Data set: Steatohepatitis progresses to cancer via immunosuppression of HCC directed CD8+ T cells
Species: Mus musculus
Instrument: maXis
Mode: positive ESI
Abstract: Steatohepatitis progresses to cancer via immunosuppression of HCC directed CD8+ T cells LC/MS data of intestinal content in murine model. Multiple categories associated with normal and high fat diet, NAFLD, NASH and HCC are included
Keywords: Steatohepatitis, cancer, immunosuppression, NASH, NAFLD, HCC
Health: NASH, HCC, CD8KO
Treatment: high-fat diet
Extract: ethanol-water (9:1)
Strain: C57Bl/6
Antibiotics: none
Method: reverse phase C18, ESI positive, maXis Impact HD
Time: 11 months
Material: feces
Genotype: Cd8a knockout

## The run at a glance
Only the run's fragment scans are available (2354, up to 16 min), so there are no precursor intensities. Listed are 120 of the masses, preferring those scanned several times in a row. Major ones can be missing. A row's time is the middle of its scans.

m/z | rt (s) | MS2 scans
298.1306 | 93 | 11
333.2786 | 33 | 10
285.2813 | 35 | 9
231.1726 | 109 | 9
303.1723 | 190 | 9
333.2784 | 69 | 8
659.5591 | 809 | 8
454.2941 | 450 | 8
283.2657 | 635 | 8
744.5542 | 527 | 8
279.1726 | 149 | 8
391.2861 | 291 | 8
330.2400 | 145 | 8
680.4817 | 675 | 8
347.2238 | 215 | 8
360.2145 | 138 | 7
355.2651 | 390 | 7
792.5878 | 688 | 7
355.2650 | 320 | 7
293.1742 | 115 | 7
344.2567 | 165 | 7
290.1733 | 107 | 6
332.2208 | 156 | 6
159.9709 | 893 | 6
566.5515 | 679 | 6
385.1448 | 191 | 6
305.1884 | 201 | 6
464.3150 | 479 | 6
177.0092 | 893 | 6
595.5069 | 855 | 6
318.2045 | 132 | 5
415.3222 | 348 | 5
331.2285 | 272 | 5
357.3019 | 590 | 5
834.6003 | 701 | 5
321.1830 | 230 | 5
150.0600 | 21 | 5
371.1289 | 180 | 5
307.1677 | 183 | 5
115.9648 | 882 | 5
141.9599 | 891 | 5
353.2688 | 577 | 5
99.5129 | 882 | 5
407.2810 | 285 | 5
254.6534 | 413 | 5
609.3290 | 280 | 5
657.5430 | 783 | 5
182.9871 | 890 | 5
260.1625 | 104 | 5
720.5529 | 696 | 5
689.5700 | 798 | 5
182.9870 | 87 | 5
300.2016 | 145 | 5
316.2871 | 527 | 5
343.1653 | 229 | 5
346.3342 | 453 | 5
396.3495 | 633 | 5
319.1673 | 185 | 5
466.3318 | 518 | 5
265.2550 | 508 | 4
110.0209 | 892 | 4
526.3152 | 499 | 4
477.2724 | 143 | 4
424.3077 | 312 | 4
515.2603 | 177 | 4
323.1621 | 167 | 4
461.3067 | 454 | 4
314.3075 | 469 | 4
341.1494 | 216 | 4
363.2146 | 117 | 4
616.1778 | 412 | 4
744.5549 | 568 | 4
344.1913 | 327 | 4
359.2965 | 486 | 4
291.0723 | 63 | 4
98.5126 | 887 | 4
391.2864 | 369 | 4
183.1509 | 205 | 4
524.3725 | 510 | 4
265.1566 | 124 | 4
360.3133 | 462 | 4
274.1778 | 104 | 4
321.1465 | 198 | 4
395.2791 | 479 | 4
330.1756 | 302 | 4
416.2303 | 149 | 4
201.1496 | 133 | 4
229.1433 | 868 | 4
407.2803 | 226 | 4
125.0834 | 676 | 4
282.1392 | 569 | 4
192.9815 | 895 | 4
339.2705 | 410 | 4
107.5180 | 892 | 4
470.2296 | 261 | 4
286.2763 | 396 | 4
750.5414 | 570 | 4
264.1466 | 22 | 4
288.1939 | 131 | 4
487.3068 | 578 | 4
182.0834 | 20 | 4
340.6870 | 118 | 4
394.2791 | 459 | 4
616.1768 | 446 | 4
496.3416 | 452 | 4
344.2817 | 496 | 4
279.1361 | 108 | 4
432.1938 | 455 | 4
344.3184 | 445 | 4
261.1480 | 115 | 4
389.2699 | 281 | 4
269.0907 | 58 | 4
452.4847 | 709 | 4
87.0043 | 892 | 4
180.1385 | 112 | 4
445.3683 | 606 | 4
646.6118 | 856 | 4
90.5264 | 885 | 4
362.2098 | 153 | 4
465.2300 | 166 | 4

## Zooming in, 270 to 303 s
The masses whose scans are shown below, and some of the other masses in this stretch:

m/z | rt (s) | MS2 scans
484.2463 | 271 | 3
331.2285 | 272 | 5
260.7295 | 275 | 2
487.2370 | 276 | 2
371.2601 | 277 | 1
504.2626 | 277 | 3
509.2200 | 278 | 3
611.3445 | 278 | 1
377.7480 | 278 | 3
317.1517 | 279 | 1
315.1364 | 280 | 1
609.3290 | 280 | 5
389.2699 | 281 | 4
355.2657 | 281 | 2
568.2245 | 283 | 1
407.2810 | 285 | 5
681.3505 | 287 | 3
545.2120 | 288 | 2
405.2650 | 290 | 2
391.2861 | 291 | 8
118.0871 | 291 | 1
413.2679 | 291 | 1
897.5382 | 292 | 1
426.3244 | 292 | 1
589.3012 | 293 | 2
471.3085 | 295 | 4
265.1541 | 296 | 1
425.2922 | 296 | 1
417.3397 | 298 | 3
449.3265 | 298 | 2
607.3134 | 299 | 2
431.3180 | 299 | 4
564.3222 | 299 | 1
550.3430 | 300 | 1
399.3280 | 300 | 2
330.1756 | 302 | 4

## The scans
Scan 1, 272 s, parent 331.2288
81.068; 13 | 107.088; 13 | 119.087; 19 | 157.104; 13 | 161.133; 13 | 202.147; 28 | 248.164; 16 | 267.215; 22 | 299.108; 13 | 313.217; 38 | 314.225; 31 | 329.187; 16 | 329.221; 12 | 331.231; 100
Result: Mass differences fit H2O to 313.217, CH2O2 + H2O to 267.215. No confident formula. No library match.

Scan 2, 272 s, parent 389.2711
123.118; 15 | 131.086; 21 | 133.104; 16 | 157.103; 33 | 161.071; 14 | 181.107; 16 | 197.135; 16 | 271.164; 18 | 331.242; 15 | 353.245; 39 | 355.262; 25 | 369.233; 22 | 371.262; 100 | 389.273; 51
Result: Tentative composition C24H37O4+.

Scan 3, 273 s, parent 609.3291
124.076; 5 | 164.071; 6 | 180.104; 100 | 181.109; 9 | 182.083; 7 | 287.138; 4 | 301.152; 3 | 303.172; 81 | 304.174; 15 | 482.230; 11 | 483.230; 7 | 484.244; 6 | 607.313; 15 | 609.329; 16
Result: Ion C33H45N4O7+, likely [M+H]+ of C33H44N4O7; structure open.

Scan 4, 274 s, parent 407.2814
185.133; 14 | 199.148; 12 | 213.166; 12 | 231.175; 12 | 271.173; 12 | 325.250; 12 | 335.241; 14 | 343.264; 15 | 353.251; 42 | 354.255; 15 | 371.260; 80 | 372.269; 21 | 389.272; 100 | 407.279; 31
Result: [M+H]+ of C24H38O5; probably 3-alpha-7-beta-12-keto, CC(CCC(=O)O)C1CCC2C3C(O)CC4CC(O)CCC4(C)C3CC(=O)C12C or a near isomer. Likely class: Steroids and steroid derivatives.
Chance of each structure for C24H38O5 [M+H]+: 3-alpha-7-beta-12-keto, CC(CCC(=O)O)C1CCC2C3C(O)CC4CC(O)CCC4(C)C3CC(=O)C12C 19%; CC(CCC(=O)O)C1CCC2C3C(=O)CC4CC(O)CCC4(C)C3C(O)CC12C 9%; 3alpha,12beta-Dihydroxy-11-oxo-5beta-cholan-24-oic Acid, CC(CCC(=O)O)C1CCC2C3CCC4CC(O)CCC4(C)C3C(=O)C(O)C12C 8%; CC(CCC(=O)O)C1CC(=O)C2C3CCC4CC(O)CCC4(C)C3CC(O)C12C 3%; not listed 61%
Peak assignments: 185.133 C14H17+; 199.148 C15H19+; 213.166 C16H21+ (C8H18O5 lost); 231.175 C16H23O+ (C8H16O4 lost); 325.250 C23H33O+; 343.264 C23H35O2+ (CH2O2 + H2O lost); 353.251 C24H33O2+ (3 H2O lost); 371.260 C24H35O3+ (2 H2O lost); 389.272 C24H37O4+ (H2O lost); 407.279 precursor

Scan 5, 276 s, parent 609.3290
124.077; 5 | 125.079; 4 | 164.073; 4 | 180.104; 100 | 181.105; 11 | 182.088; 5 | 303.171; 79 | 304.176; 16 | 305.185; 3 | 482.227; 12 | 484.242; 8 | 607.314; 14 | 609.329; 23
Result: Ion C33H45N4O7+, likely [M+H]+ of C33H44N4O7; structure open. Likely class: Tetrapyrroles and derivatives.
Peak assignments: 180.104 C10H14NO2+; 482.227 C26H32N3O6+ (C7H13NO lost); 484.242 C26H34N3O6+ (C7H11NO lost); 609.329 precursor

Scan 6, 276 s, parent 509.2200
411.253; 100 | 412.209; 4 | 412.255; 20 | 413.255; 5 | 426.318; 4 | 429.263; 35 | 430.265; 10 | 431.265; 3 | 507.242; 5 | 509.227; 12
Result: Ion C24H38NaO8S+, likely [M+Na]+ of C24H38O8S; structure open. Likely class: Steroids and steroid derivatives.
Chance of each structure for C24H38O8S [M+Na]+: CC(CCC(=O)O)C1CCC2C3C(O)CC4CC(OS(=O)(=O)O)CCC4(C)C3CC(=O)C12C (in silico) 13%; CC(CCC(=O)O)C1CCC2C3C(OS(=O)(=O)O)CC4CC(=O)CCC4(C)C3CC(O)C12C 13%; CC(CCC(=O)O)C1CCC2C3C(=O)CC4CC(O)CCC4(C)C3CC(OS(=O)(=O)O)C12C (in silico) 3%; not listed 71%
Peak assignments: 411.253 C24H36NaO4+ (H2O4S lost); 429.263 C24H38NaO5+ (SO3 lost)

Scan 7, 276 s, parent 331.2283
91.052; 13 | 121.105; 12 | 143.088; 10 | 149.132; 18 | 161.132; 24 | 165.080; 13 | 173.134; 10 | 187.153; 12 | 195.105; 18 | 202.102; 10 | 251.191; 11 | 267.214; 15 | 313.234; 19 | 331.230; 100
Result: Composition C21H31O3+; not identified further. A better scan would help confirm this.

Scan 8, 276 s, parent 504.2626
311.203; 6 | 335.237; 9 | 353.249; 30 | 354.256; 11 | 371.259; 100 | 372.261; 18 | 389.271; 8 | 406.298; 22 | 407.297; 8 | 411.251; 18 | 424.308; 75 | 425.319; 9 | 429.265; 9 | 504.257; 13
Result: Elutes with scan 6, and together they fit one molecule, C24H38O8S, as [M+Na]+ there and [M+NH4]+ here. So this ion is probably C24H42NO8S+.
Peak assignments: 335.237 C21H35OS+ (C3H7NO7 lost); 371.259 C21H39O3S+ (C3H3NO5 lost); 389.271 C21H41O4S+ (C3HNO4 lost); 406.298 C24H40NO4+ (H2O4S lost); 424.308 C24H42NO5+ (SO3 lost); 429.265 C23H41O5S+ (CHNO3 lost); 504.257 precursor

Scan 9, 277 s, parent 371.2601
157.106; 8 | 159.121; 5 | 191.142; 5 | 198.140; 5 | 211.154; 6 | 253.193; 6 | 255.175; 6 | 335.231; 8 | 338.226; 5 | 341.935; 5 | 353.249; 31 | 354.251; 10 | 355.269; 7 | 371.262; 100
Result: Composition C24H35O3+; not identified further. A better scan would help confirm this.

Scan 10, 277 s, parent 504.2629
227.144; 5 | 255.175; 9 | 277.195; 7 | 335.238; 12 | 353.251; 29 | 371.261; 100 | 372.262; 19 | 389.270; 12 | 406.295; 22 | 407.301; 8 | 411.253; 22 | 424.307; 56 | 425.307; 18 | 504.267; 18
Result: Comes out with scan 6, and the two masses fit one molecule, C24H38O8S, as [M+Na]+ there and [M+NH4]+ here. That would make the ion C24H42NO8S+.
Peak assignments: 255.175 C18H23O+; 335.238 C21H35OS+ (C3H7NO7 lost); 371.261 C21H39O3S+ (C3H3NO5 lost); 389.270 C21H41O4S+ (C3HNO4 lost); 406.295 C24H40NO4+ (H2O4S lost); 411.253 C23H39O4S+ (CH3NO4 lost); 424.307 C24H42NO5+ (SO3 lost); 504.267 precursor

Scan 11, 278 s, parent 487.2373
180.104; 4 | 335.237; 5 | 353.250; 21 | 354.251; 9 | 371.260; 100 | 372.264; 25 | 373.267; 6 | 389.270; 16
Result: Appears at about the same time as scan 6, and the two masses fit one molecule, C24H38O8S, as [M+Na]+ there and [M+H]+ here. The ion is then C24H39O8S+.
Chance of each structure for C24H38O8S [M+H]+: CC(CCC(=O)O)C1CCC2C3C(OS(=O)(=O)O)CC4CC(=O)CCC4(C)C3CC(O)C12C 32%; CC(CCC(=O)O)C1CCC2C3C(O)CC4CC(=O)CCC4(C)C3CC(OS(=O)(=O)O)C12C (in silico) 4%; CC(CCC(=O)O)C1CCC2C3C(O)C=C4CC(OS(=O)(=O)O)CCC4(C)C3CC(O)C12C (in silico) 3%; not listed 61%
Peak assignments: 335.237 C21H35OS+ (C3H4O7 lost); 371.260 C21H39O3S+ (C3O5 lost); 389.270 C24H37O4+ (H2O4S lost)

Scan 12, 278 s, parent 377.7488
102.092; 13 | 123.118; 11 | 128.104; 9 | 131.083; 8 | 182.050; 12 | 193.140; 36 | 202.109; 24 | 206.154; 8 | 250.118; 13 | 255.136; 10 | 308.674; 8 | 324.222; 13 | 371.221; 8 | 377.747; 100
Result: Small ions: 123.118 C9H15+. No confident formula. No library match.

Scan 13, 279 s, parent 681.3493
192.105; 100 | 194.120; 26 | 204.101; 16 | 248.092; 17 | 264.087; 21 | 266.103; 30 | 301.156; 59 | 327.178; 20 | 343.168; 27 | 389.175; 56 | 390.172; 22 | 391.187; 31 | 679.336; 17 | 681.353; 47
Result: Tentative composition C36H49N4O9+.
Peak assignments: 204.101 C12H14NO2+; 248.092 C13H14NO4+; 264.087 C13H14NO5+; 266.103 C13H16NO5+; 681.353 precursor

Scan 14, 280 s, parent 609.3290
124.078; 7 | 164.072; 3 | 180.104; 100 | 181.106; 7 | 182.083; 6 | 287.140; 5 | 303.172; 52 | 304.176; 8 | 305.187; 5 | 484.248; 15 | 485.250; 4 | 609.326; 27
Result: Ion C33H45N4O7+, likely [M+H]+ of C33H44N4O7; structure open. Much of the strong signal is not assigned to this ion.

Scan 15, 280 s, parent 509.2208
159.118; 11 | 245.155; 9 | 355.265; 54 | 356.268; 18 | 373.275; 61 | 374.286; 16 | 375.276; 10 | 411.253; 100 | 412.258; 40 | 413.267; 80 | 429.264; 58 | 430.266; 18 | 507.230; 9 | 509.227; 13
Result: Tentative composition C24H38NaO8S+.
Chance of each structure for C24H38O8S [M+Na]+: CC(CCC(=O)O)C1CCC2C3C(OS(=O)(=O)O)CC4CC(=O)CCC4(C)C3CC(O)C12C 35%; not listed 65%
Peak assignments: 159.118 C12H15+; 373.275 C22H38NaO3+ (C2O5S lost); 411.253 C24H36NaO4+ (H2O4S lost); 413.267 C24H38NaO4+ (O4S lost); 429.264 C24H38NaO5+ (SO3 lost)

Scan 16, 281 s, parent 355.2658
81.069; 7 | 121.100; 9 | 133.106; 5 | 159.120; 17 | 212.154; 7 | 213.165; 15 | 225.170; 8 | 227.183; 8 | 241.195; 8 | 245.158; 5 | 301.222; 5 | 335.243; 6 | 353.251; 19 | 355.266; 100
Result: Composition C24H35O2+; not identified further. A better scan would help confirm this.

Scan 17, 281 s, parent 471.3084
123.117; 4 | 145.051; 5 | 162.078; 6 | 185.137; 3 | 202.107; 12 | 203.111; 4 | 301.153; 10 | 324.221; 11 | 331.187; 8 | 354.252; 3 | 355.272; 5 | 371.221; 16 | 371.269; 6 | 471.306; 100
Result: No confident formula. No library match.

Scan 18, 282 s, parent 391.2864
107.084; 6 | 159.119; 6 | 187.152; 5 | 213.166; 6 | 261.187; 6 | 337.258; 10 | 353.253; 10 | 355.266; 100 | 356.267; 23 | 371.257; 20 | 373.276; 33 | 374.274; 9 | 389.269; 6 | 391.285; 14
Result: Composition C24H39O4+; not identified further. Likely class: Steroids and steroid derivatives.
Peak assignments: 107.084 C8H11+; 261.187 C17H25O2+ (C7H14O2 lost); 355.266 C24H35O2+ (2 H2O lost); 373.276 C24H37O3+ (H2O lost); 391.285 precursor

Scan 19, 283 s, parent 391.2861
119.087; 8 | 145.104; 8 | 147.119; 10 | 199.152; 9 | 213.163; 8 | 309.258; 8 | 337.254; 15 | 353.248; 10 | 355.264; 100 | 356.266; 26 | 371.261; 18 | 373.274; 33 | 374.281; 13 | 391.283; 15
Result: Composition C24H39O4+; not identified further. Likely class: Steroids and steroid derivatives.
Peak assignments: 119.087 C9H11+; 213.163 C16H21+ (C8H18O4 lost); 309.258 C23H33+; 337.254 C24H33O+ (3 H2O lost); 355.264 C24H35O2+ (2 H2O lost); 373.274 C24H37O3+ (H2O lost)

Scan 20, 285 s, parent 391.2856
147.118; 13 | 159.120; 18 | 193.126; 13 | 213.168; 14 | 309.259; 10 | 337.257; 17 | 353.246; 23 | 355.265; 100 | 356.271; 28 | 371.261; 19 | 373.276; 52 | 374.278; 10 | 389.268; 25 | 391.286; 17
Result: Composition C24H39O4+; not identified further. Likely class: Steroids and steroid derivatives.
Peak assignments: 147.118 C11H15+; 309.259 C23H33+; 355.265 C24H35O2+ (2 H2O lost); 373.276 C24H37O3+ (H2O lost); 391.286 precursor

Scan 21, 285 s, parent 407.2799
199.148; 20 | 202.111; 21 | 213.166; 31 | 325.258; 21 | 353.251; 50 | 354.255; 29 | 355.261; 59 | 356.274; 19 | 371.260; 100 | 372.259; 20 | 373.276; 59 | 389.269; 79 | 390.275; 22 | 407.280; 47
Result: Composition C24H39O5+; not identified further. Likely class: Steroids and steroid derivatives.
Peak assignments: 199.148 C15H19+; 213.166 C16H21+ (C8H18O5 lost); 353.251 C24H33O2+ (3 H2O lost); 371.260 C24H35O3+ (2 H2O lost); 389.269 C24H37O4+ (H2O lost); 407.280 precursor

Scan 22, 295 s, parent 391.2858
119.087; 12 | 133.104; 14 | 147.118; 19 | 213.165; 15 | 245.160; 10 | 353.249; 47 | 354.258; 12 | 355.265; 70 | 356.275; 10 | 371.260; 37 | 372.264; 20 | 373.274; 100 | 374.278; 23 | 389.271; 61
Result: Composition C24H39O4+; not identified further. Likely class: Steroids and steroid derivatives.
Peak assignments: 119.087 C9H11+; 147.118 C11H15+; 213.165 C16H21+ (C8H18O4 lost); 355.265 C24H35O2+ (2 H2O lost); 373.274 C24H37O3+ (H2O lost)

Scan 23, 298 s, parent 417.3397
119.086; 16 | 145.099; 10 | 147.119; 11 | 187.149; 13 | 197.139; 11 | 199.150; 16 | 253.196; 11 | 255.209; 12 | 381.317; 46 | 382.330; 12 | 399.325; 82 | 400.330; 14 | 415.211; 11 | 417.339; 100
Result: Composition C27H45O3+; not identified further. Likely class: Steroids and steroid derivatives.
Chance of each structure for C27H44O3 [M+H]+: Calcitriol, C=C1C(=CC=C2CCCC3(C)C2CCC3C(C)CCCC(C)(C)O)CC(O)CC1O 10%; 20S,23-dihydroxycholecalciferol, C=C1CCC(O)CC1=CC=C1CCCC2(C)C1CCC2C(C)(O)CC(O)CC(C)C 8%; Secalciferol, C=C1CCC(O)CC1=CC=C1CCCC2(C)C1CCC2C(C)CCC(O)C(C)(C)O 4%; not listed 78%
Peak assignments: 119.086 C9H11+; 187.149 C14H19+; 199.150 C15H19+; 255.209 C19H27+ (C8H18O3 lost); 381.317 C27H41O+ (2 H2O lost); 399.325 C27H43O2+ (H2O lost); 417.339 precursor

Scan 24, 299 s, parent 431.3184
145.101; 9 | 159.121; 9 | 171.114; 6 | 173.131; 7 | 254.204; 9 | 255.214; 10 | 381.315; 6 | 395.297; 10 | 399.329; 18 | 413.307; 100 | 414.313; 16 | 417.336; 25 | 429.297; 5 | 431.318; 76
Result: Composition C27H43O4+; not identified further. Likely class: Steroids and steroid derivatives.
Peak assignments: 145.101 C11H13+; 173.131 C13H17+; 395.297 C27H39O2+ (2 H2O lost); 413.307 C27H41O3+ (H2O lost); 431.318 precursor

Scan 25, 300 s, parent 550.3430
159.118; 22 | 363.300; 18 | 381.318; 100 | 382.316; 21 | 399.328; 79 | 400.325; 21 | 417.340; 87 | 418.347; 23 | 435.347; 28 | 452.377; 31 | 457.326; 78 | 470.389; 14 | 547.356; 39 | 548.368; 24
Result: Tentative composition C27H52NO8S+.
Peak assignments: 159.118 C12H15+; 381.318 C24H45OS+ (C3H7NO7 lost); 382.316 C23H44NOS+ (C4H8O7 lost); 399.328 C24H47O2S+ (C3H5NO6 lost); 417.340 C24H49O3S+ (C3H3NO5 lost); 435.347 C24H51O4S+ (C3HNO4 lost); 452.377 C27H50NO4+ (H2O4S lost)

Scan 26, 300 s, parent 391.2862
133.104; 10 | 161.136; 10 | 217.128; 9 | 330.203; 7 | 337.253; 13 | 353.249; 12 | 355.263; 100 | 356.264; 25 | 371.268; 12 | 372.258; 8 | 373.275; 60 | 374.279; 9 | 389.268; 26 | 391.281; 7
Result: Composition C24H39O4+; not identified further.
Peak assignments: 337.253 C24H33O+ (3 H2O lost); 355.263 C24H35O2+ (2 H2O lost); 373.275 C24H37O3+ (H2O lost); 391.281 precursor

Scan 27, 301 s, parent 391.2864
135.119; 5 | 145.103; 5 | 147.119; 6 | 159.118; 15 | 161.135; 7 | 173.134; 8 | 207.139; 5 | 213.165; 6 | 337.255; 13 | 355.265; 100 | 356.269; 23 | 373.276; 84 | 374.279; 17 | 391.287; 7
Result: Composition C24H39O4+; not identified further. Likely class: Steroids and steroid derivatives.
Peak assignments: 159.118 C12H15+; 173.134 C13H17+; 207.139 C13H19O2+ (C11H20O2 lost); 213.165 C16H21+ (C8H18O4 lost); 337.255 C24H33O+ (3 H2O lost); 355.265 C24H35O2+ (2 H2O lost); 373.276 C24H37O3+ (H2O lost); 391.287 precursor

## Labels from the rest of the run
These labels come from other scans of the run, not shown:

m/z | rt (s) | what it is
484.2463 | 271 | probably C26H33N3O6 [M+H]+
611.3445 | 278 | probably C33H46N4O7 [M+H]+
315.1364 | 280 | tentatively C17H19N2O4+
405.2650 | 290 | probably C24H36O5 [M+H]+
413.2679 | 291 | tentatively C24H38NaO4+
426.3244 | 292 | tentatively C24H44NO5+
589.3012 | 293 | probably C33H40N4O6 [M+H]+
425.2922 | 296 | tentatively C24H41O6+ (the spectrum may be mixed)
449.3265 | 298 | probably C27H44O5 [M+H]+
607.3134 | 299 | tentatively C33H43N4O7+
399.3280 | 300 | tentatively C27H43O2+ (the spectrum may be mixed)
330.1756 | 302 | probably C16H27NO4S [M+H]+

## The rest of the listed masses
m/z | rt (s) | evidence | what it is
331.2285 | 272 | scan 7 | probably C21H31O3+
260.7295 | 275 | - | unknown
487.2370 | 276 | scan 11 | probably C24H38O8S [M+H]+
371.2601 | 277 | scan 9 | probably C24H35O3+
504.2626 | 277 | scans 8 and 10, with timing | probably [M+NH4]+ of the molecule that gives 487.2370 (C24H38O8S)
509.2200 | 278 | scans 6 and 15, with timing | probably [M+Na]+ of the molecule that gives 487.2370 (C24H38O8S)
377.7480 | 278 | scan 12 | unknown
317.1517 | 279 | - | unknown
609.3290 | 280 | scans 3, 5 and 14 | probably C33H44N4O7 [M+H]+
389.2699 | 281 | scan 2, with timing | probably [M+H-H2O]+ of the molecule that gives 407.2810 (likely 3-alpha-7-beta-12-keto or an isomer)
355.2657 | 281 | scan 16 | probably C24H35O2+
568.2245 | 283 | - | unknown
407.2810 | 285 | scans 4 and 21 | likely 3-alpha-7-beta-12-keto or an isomer, C24H38O5 [M+H]+
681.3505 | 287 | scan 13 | tentatively C36H49N4O9+
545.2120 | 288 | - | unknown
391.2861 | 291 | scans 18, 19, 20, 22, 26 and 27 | C24H39O4+
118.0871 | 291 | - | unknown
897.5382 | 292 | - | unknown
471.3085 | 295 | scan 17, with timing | probably [M+Na]+ of the molecule that gives 449.3265 (C27H44O5)
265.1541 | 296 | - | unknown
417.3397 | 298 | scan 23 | C27H45O3+
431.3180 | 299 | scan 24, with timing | probably [M+H-H2O]+ of the molecule that gives 449.3265 (C27H44O5)
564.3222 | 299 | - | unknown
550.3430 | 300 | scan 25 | tentatively C27H52NO8S+

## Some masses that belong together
- At 276 s, 3 masses probably come from one molecule, C24H38O8S: 487.2370 [M+H]+, 509.2200 [M+Na]+ and 504.2626 [M+NH4]+.
- At 285 s, 2 masses probably come from one molecule, likely 3-alpha-7-beta-12-keto or an isomer (C24H38O5): 407.2810 [M+H]+ and 389.2699 [M+H-H2O]+.
- At 298 s, 3 masses probably come from one molecule, C27H44O5: 449.3265 [M+H]+, 471.3085 [M+Na]+ and 431.3180 [M+H-H2O]+.